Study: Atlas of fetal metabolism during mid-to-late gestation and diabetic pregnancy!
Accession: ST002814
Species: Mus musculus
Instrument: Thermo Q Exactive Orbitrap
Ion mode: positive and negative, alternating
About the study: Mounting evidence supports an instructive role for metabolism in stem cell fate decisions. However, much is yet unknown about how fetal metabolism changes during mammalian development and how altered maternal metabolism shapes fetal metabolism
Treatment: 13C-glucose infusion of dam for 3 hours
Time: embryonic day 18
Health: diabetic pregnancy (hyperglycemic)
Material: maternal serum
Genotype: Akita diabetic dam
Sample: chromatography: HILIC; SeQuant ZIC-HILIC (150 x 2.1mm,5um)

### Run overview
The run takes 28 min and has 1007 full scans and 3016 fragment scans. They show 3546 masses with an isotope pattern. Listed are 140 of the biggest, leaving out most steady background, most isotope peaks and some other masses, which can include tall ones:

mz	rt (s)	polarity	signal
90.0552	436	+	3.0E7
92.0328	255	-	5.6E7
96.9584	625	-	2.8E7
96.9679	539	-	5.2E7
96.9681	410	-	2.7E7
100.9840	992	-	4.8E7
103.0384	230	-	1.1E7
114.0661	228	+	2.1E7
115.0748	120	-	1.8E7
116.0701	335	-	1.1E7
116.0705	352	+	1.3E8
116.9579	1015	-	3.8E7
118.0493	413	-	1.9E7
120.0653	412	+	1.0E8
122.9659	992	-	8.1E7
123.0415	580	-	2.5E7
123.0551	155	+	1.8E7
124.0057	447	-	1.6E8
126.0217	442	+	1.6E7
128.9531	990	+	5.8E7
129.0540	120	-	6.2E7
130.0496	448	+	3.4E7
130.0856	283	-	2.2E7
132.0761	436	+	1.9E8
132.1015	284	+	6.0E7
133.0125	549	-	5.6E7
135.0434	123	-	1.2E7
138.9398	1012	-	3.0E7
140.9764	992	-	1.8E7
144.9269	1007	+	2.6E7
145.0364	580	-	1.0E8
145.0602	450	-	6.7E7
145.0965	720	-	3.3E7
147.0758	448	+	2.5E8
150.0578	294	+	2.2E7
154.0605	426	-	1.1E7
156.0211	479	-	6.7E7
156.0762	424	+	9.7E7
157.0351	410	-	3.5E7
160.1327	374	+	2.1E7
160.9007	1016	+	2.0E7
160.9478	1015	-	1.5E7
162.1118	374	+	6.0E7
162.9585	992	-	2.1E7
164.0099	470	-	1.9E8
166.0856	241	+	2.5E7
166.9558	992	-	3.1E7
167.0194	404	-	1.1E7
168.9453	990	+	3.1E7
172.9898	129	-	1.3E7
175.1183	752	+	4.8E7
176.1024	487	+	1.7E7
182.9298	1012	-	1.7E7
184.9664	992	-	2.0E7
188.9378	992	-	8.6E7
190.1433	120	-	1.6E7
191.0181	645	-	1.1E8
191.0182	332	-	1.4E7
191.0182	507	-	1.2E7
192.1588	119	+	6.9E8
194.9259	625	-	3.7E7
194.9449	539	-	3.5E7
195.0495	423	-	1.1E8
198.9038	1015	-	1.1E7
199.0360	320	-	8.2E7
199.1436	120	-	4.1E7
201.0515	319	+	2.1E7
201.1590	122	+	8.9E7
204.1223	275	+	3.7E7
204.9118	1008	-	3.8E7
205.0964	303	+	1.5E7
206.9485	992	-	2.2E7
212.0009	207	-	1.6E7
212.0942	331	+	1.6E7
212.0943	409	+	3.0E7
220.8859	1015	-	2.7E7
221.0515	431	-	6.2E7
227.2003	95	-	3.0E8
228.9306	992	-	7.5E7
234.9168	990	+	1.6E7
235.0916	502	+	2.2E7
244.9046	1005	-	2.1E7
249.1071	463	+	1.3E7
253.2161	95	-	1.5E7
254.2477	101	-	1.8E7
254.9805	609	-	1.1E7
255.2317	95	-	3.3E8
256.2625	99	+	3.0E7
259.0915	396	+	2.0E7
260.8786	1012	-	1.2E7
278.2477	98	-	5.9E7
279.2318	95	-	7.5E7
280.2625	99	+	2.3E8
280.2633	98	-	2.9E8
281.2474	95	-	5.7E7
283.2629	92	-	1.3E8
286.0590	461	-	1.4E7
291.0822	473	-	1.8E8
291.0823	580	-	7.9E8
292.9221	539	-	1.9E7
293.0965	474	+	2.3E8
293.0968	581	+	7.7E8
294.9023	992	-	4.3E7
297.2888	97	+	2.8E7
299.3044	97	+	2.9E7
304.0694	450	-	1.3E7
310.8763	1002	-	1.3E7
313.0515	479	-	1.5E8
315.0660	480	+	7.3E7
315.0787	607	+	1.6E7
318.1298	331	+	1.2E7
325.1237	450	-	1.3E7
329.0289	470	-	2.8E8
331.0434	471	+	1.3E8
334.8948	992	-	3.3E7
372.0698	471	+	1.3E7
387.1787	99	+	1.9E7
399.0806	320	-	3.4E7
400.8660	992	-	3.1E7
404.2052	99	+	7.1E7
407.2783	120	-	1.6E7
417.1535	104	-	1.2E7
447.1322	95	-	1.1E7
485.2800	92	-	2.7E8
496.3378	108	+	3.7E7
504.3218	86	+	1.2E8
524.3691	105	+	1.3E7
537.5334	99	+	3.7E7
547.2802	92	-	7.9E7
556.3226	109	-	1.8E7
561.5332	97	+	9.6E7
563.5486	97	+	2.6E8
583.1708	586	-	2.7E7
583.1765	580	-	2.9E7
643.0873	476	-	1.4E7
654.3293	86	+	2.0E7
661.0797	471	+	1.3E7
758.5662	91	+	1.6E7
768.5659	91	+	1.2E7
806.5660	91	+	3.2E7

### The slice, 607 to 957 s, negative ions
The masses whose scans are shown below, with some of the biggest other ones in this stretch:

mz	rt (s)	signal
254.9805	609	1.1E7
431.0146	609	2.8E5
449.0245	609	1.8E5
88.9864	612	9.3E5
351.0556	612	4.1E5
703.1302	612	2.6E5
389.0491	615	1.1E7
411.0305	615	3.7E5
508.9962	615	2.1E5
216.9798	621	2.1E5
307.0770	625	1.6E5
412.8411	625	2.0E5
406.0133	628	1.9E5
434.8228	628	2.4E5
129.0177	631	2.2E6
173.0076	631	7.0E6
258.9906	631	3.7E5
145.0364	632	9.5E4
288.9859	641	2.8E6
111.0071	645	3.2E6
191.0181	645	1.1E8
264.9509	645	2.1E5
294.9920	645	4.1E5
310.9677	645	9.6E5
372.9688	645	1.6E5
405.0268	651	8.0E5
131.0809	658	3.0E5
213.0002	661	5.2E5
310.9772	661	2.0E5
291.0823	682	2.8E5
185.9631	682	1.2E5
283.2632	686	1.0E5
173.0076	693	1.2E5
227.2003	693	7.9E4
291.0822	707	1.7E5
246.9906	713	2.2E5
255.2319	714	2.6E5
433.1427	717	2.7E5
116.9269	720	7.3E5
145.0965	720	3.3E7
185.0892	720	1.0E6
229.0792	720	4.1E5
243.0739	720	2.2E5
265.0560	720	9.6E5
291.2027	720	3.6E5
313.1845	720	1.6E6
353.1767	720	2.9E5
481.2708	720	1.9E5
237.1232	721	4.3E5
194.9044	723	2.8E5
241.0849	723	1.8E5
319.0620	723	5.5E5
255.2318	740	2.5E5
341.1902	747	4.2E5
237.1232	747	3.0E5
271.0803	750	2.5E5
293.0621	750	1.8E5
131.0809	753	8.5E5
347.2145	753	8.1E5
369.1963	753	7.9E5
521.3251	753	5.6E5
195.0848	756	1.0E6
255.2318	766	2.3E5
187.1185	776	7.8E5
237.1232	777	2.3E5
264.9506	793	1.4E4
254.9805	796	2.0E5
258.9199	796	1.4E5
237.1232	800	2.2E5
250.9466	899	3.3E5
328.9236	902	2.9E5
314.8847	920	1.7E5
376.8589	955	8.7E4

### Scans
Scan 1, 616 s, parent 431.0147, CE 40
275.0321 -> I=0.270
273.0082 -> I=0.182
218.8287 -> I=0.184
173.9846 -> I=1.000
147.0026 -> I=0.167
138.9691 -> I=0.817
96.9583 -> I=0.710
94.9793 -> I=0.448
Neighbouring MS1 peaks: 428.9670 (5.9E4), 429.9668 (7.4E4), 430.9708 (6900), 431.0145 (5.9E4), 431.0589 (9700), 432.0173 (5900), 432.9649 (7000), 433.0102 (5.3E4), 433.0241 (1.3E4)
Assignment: Likely inorganic or metal-containing ion. (p = 0.65)

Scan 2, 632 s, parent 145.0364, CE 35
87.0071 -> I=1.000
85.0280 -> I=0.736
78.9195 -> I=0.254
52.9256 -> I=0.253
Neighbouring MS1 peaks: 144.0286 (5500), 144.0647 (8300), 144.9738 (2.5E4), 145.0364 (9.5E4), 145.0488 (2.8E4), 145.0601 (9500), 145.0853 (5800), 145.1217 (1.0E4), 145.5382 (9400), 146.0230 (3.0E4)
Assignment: Ion formula probably C3H5N4O3-. (p = 0.55).
Possible structures for C3H6N4O3 [M-H]- (probability):
- Triuret, NC(=O)NC(=O)NC(N)=O 0.39
- something else 0.61

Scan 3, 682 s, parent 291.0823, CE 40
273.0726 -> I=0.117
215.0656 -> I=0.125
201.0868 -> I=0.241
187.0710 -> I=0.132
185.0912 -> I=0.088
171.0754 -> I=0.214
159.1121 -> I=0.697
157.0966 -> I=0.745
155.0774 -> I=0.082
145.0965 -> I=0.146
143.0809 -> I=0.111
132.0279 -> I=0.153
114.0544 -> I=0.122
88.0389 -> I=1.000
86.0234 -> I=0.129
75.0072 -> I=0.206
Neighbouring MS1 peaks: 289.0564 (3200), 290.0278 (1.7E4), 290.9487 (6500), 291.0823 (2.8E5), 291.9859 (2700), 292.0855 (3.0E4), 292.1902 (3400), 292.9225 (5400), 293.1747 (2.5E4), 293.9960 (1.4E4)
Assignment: C10H16N2O8, seen as [M-H]-; assigned to EDTA, O=C(O)CN(CCN(CC(=O)O)CC(=O)O)CC(=O)O.

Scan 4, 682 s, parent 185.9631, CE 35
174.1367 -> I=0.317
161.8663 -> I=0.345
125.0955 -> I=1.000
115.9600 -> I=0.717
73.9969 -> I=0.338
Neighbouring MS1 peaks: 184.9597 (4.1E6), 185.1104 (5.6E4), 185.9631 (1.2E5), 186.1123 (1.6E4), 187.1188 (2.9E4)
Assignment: Likely inorganic or metal-containing ion. A better scan would help confirm this. (p = 0.78)

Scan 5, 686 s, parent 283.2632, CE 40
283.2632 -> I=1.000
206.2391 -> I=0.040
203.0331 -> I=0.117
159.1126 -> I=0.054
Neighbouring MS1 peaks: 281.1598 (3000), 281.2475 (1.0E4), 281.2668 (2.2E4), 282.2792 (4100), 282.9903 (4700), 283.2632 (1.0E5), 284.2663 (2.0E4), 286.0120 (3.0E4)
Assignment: The ion is C18H35O2-.

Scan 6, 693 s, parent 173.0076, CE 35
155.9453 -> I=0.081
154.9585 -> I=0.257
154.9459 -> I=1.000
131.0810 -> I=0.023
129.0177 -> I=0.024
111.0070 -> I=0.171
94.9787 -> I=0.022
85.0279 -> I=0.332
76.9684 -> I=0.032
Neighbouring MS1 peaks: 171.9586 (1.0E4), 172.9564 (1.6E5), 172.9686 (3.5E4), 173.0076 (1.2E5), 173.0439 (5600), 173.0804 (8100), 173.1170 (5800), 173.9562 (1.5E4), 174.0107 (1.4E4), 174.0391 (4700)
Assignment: Ion formula probably C6H5O6-. A better scan would help confirm this. Much of the strong signal is not assigned to this ion. The spectrum may be mixed.

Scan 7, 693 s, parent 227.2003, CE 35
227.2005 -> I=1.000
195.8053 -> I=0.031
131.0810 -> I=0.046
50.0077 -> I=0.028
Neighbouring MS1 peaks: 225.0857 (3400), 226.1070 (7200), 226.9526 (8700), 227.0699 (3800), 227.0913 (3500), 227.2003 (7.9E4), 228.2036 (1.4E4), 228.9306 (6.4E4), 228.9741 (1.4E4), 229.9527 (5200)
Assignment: Ion formula probably C14H27O2-.

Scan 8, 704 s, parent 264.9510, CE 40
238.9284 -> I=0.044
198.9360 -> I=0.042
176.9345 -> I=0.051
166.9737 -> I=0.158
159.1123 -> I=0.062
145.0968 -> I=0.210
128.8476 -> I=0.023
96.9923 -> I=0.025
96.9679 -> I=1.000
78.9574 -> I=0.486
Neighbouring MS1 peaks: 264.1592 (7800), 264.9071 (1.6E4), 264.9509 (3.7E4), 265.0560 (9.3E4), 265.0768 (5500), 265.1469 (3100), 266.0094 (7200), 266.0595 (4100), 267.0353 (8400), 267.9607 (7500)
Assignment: Likely formula C3H8O10P2 ([M-H]-, ion C3H7O10P2-). Much of the strong signal is not assigned to this ion. The spectrum may be mixed.

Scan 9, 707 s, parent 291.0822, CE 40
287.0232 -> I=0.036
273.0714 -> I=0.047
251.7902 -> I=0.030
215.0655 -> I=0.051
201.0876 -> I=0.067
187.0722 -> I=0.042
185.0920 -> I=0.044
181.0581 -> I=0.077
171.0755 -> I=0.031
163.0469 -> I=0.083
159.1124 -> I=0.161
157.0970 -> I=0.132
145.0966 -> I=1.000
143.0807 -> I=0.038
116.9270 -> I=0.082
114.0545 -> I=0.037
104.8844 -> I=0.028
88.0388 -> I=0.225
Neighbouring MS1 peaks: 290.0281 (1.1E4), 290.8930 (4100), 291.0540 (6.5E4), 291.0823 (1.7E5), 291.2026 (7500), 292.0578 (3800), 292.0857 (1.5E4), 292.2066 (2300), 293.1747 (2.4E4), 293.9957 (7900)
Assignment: [M-H]- of C10H16N2O8; best candidate, uncertain: EDTA, O=C(O)CN(CCN(CC(=O)O)CC(=O)O)CC(=O)O.

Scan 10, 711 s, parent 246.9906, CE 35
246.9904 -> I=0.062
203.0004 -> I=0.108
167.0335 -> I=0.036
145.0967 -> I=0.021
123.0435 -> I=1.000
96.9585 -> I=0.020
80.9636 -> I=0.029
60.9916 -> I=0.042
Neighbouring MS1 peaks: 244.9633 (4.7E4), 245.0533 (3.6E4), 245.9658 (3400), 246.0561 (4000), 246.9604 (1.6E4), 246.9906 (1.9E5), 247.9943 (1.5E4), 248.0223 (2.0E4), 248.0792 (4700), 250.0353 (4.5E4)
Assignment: Ion formula probably C8H7O7S-. The call may need more than this one scan. Much of the strong signal is not assigned to this ion.

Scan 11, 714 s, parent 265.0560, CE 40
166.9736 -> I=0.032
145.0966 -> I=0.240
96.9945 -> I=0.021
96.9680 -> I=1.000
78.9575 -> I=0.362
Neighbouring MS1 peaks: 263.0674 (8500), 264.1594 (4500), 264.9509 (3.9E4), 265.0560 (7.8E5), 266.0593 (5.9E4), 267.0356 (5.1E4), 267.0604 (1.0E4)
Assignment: Likely inorganic or metal-containing ion. (p = 0.80)

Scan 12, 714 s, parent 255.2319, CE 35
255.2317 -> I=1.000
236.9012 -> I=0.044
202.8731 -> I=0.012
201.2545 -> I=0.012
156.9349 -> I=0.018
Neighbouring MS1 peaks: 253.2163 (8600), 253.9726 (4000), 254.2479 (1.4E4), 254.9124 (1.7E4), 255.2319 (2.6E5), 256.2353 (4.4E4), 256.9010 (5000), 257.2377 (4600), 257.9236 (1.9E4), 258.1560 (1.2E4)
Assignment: The ion is C16H31O2-.

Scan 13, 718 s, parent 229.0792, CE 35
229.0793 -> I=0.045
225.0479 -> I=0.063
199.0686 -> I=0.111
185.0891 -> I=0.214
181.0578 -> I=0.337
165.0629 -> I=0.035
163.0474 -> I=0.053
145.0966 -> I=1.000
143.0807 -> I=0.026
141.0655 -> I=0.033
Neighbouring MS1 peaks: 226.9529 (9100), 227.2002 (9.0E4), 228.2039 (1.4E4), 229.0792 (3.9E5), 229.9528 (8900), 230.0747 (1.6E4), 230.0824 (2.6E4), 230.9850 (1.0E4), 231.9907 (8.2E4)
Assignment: Neutral losses: CH2O to 199.0686, CO2 to 185.0891. No formula scored well. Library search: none.

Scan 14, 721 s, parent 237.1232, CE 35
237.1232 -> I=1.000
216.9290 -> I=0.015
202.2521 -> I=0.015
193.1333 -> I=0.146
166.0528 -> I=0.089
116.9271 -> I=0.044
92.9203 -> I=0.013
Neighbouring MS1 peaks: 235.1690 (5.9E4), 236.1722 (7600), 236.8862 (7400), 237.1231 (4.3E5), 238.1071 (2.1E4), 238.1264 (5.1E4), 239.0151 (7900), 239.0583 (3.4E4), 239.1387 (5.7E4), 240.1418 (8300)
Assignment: Ion formula probably C12H17N2O3-. A better scan would help confirm this.

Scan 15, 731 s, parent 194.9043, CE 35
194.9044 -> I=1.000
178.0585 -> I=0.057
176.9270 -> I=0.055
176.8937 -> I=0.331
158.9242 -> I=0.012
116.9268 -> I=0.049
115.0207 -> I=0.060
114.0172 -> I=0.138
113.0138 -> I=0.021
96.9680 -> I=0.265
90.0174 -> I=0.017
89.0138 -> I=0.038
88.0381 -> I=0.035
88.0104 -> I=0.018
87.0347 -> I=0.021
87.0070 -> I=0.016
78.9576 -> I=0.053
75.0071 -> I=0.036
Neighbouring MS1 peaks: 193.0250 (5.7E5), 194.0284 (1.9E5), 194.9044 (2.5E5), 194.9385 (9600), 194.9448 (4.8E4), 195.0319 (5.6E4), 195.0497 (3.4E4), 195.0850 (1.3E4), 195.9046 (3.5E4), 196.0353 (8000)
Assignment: Likely inorganic or metal-containing ion. (p = 0.80)

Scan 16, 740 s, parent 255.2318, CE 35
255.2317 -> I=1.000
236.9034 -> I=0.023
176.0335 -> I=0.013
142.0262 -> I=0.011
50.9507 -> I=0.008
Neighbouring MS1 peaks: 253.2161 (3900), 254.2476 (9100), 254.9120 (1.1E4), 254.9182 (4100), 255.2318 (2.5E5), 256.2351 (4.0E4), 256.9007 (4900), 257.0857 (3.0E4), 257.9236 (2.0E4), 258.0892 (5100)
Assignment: The ion is C16H31O2-.

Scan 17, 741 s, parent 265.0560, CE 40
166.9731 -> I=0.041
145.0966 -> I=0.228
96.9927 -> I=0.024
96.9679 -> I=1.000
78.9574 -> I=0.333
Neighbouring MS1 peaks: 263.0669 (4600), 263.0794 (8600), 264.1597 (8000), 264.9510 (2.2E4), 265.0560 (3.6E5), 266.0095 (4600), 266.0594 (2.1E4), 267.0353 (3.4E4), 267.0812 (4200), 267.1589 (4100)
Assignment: Likely inorganic or metal-containing ion. (p = 0.80)

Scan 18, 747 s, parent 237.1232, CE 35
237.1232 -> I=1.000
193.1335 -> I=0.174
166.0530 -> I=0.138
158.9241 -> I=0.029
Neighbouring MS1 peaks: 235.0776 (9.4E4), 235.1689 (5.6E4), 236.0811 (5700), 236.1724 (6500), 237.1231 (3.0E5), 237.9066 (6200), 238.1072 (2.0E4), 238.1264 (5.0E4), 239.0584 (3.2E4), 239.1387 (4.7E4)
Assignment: Ion formula probably C12H17N2O3-. (p = 0.72).
Peak assignments:
- 237.1232 precursor
- 193.1335 C11H17N2O-

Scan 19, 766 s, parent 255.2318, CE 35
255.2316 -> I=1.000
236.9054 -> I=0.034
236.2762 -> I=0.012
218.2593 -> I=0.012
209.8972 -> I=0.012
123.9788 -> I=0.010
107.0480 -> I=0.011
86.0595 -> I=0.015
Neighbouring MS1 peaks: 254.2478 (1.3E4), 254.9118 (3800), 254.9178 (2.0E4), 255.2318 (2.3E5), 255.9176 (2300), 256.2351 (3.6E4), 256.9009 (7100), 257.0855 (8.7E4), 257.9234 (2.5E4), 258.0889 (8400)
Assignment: Ion formula probably C16H31O2-.

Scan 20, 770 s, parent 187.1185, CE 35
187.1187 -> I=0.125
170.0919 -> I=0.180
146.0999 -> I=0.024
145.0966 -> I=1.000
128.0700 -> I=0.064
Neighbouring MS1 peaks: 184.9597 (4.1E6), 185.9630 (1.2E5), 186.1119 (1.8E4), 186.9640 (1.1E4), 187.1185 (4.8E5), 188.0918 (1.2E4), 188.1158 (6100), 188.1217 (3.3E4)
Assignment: [M-H]- of C7H16N4O2; best candidate, uncertain: Homoarginine, N=C(N)NCCCCC(N)C(=O)O. Much of the strong signal is not assigned to this ion.

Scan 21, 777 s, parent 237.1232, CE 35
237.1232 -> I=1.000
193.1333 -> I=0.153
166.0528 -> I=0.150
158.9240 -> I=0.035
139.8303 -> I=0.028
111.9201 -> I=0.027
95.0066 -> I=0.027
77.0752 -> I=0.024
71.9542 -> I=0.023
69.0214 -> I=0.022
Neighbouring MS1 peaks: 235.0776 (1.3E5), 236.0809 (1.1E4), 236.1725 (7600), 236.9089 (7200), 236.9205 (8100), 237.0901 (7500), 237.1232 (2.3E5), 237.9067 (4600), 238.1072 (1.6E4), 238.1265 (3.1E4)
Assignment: Ion formula probably C12H17N2O3-. A better scan would help confirm this.

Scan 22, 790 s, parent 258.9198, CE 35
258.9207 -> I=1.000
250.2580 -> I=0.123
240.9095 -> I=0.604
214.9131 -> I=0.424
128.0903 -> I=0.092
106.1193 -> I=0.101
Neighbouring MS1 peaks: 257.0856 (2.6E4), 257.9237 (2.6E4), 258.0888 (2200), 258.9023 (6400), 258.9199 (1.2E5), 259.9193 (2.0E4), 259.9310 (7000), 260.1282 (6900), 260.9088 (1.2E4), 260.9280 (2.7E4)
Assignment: Likely inorganic or metal-containing ion. A better scan would help confirm this. (p = 0.78)

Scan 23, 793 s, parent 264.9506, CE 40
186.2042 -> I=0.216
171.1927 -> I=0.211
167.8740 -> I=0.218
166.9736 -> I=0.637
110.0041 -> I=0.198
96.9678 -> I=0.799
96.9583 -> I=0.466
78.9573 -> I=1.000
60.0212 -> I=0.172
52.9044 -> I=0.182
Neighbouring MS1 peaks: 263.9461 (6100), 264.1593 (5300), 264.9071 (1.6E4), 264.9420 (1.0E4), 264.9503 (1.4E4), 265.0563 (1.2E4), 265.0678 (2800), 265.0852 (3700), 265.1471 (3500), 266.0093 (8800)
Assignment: Likely formula C3H8O10P2 ([M-H]-, ion C3H7O10P2-). Much of the strong signal is not assigned to this ion. The spectrum may be mixed.

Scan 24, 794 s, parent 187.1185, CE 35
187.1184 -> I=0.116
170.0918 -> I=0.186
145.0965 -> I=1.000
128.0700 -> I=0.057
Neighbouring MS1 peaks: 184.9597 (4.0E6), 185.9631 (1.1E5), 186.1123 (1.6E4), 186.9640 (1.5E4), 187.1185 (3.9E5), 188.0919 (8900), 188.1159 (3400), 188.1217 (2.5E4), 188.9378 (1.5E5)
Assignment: [M-H]- of C7H16N4O2; best candidate, uncertain: Homoarginine, N=C(N)NCCCCC(N)C(=O)O. Much of the strong signal is not assigned to this ion.

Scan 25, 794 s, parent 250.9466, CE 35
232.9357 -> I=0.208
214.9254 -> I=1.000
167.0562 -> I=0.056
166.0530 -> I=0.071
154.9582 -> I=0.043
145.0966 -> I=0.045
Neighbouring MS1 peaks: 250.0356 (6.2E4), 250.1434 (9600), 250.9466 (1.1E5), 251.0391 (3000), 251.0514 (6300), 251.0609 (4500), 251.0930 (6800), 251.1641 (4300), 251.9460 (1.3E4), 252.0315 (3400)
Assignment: Likely inorganic or metal-containing ion. (p = 0.80)

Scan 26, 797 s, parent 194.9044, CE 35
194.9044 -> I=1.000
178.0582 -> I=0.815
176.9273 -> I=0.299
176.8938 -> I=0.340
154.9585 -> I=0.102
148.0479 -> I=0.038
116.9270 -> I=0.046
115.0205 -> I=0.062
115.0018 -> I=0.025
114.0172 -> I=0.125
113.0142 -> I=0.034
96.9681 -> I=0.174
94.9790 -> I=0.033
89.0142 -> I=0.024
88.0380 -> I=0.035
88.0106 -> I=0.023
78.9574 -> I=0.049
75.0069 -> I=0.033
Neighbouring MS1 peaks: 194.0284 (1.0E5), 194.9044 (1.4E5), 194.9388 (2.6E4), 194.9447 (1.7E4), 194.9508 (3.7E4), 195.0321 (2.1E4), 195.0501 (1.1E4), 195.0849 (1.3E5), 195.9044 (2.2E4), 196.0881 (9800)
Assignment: Likely inorganic or metal-containing ion. (p = 0.80) The spectrum may be mixed.

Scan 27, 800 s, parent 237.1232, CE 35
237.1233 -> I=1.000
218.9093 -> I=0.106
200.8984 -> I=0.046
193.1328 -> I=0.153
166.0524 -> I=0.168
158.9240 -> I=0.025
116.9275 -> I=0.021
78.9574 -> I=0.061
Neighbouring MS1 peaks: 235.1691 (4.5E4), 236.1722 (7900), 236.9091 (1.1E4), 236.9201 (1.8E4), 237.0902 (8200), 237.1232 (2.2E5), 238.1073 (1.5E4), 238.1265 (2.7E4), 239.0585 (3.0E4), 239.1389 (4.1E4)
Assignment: Ion formula probably C12H17N2O3-. A better scan would help confirm this.

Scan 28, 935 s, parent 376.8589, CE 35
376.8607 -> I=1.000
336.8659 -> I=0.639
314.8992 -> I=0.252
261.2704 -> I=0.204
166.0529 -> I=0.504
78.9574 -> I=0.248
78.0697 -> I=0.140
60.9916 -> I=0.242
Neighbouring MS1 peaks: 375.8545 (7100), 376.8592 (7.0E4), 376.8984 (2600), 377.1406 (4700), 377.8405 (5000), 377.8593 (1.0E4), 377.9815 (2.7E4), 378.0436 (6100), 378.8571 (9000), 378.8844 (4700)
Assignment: Likely inorganic or metal-containing ion. (p = 0.80)

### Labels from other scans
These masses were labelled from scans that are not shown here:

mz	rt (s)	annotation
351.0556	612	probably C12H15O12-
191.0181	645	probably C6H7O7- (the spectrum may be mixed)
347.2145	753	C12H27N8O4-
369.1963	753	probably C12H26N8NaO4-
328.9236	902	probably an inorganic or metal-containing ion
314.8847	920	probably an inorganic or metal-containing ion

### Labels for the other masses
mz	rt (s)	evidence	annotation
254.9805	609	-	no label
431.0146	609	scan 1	probably an inorganic or metal-containing ion
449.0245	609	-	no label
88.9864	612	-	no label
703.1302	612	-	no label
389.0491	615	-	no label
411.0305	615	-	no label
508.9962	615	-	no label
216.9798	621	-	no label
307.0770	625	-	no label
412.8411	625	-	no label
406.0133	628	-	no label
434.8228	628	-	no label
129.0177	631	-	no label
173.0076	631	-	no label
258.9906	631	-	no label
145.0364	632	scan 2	tentatively C3H5N4O3-
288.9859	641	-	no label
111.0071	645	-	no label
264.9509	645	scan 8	probably C3H8O10P2 [M-H]- (the spectrum may be mixed)
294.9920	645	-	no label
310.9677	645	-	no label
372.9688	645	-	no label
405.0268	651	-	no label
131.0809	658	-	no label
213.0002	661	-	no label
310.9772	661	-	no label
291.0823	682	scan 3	likely EDTA, C10H16N2O8 [M-H]-, usually a lab contaminant
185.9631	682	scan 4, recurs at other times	probably an inorganic or metal-containing ion (perhaps background, or a peak's tail)
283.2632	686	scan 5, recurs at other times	probably C18H35O2- (perhaps background, or a peak's tail)
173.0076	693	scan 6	tentatively C6H5O6- (the spectrum may be mixed)
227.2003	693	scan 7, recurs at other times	tentatively C14H27O2- (perhaps background, or a peak's tail)
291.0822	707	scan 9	tentatively EDTA, C10H16N2O8 [M-H]-, usually a lab contaminant
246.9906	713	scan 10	tentatively C8H7O7S- (the spectrum may be mixed)
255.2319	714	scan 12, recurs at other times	probably C16H31O2- (perhaps background, or a peak's tail)
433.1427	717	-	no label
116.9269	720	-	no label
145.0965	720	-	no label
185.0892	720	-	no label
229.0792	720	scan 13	no label
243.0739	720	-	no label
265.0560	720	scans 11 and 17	probably an inorganic or metal-containing ion
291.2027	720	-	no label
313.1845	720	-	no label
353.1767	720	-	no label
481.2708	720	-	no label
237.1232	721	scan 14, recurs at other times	tentatively C12H17N2O3- (perhaps background, or a peak's tail)
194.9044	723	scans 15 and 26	probably an inorganic or metal-containing ion
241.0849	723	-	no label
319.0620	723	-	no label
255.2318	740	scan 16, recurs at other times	probably C16H31O2- (perhaps background, or a peak's tail)
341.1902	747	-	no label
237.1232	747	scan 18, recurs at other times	tentatively C12H17N2O3- (perhaps background, or a peak's tail)
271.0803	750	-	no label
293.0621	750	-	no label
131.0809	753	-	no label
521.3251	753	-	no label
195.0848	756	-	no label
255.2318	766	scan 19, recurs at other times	tentatively C16H31O2- (perhaps background, or a peak's tail)
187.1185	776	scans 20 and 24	tentatively Homoarginine, C7H16N4O2 [M-H]- (the spectrum may be mixed)
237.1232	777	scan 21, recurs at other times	tentatively C12H17N2O3- (perhaps background, or a peak's tail)
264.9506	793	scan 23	probably C3H8O10P2 [M-H]- (the spectrum may be mixed)
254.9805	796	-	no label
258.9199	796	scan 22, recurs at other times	probably an inorganic or metal-containing ion (perhaps background, or a peak's tail)
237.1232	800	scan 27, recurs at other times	tentatively C12H17N2O3- (perhaps background, or a peak's tail)
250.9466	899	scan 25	probably an inorganic or metal-containing ion
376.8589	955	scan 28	probably an inorganic or metal-containing ion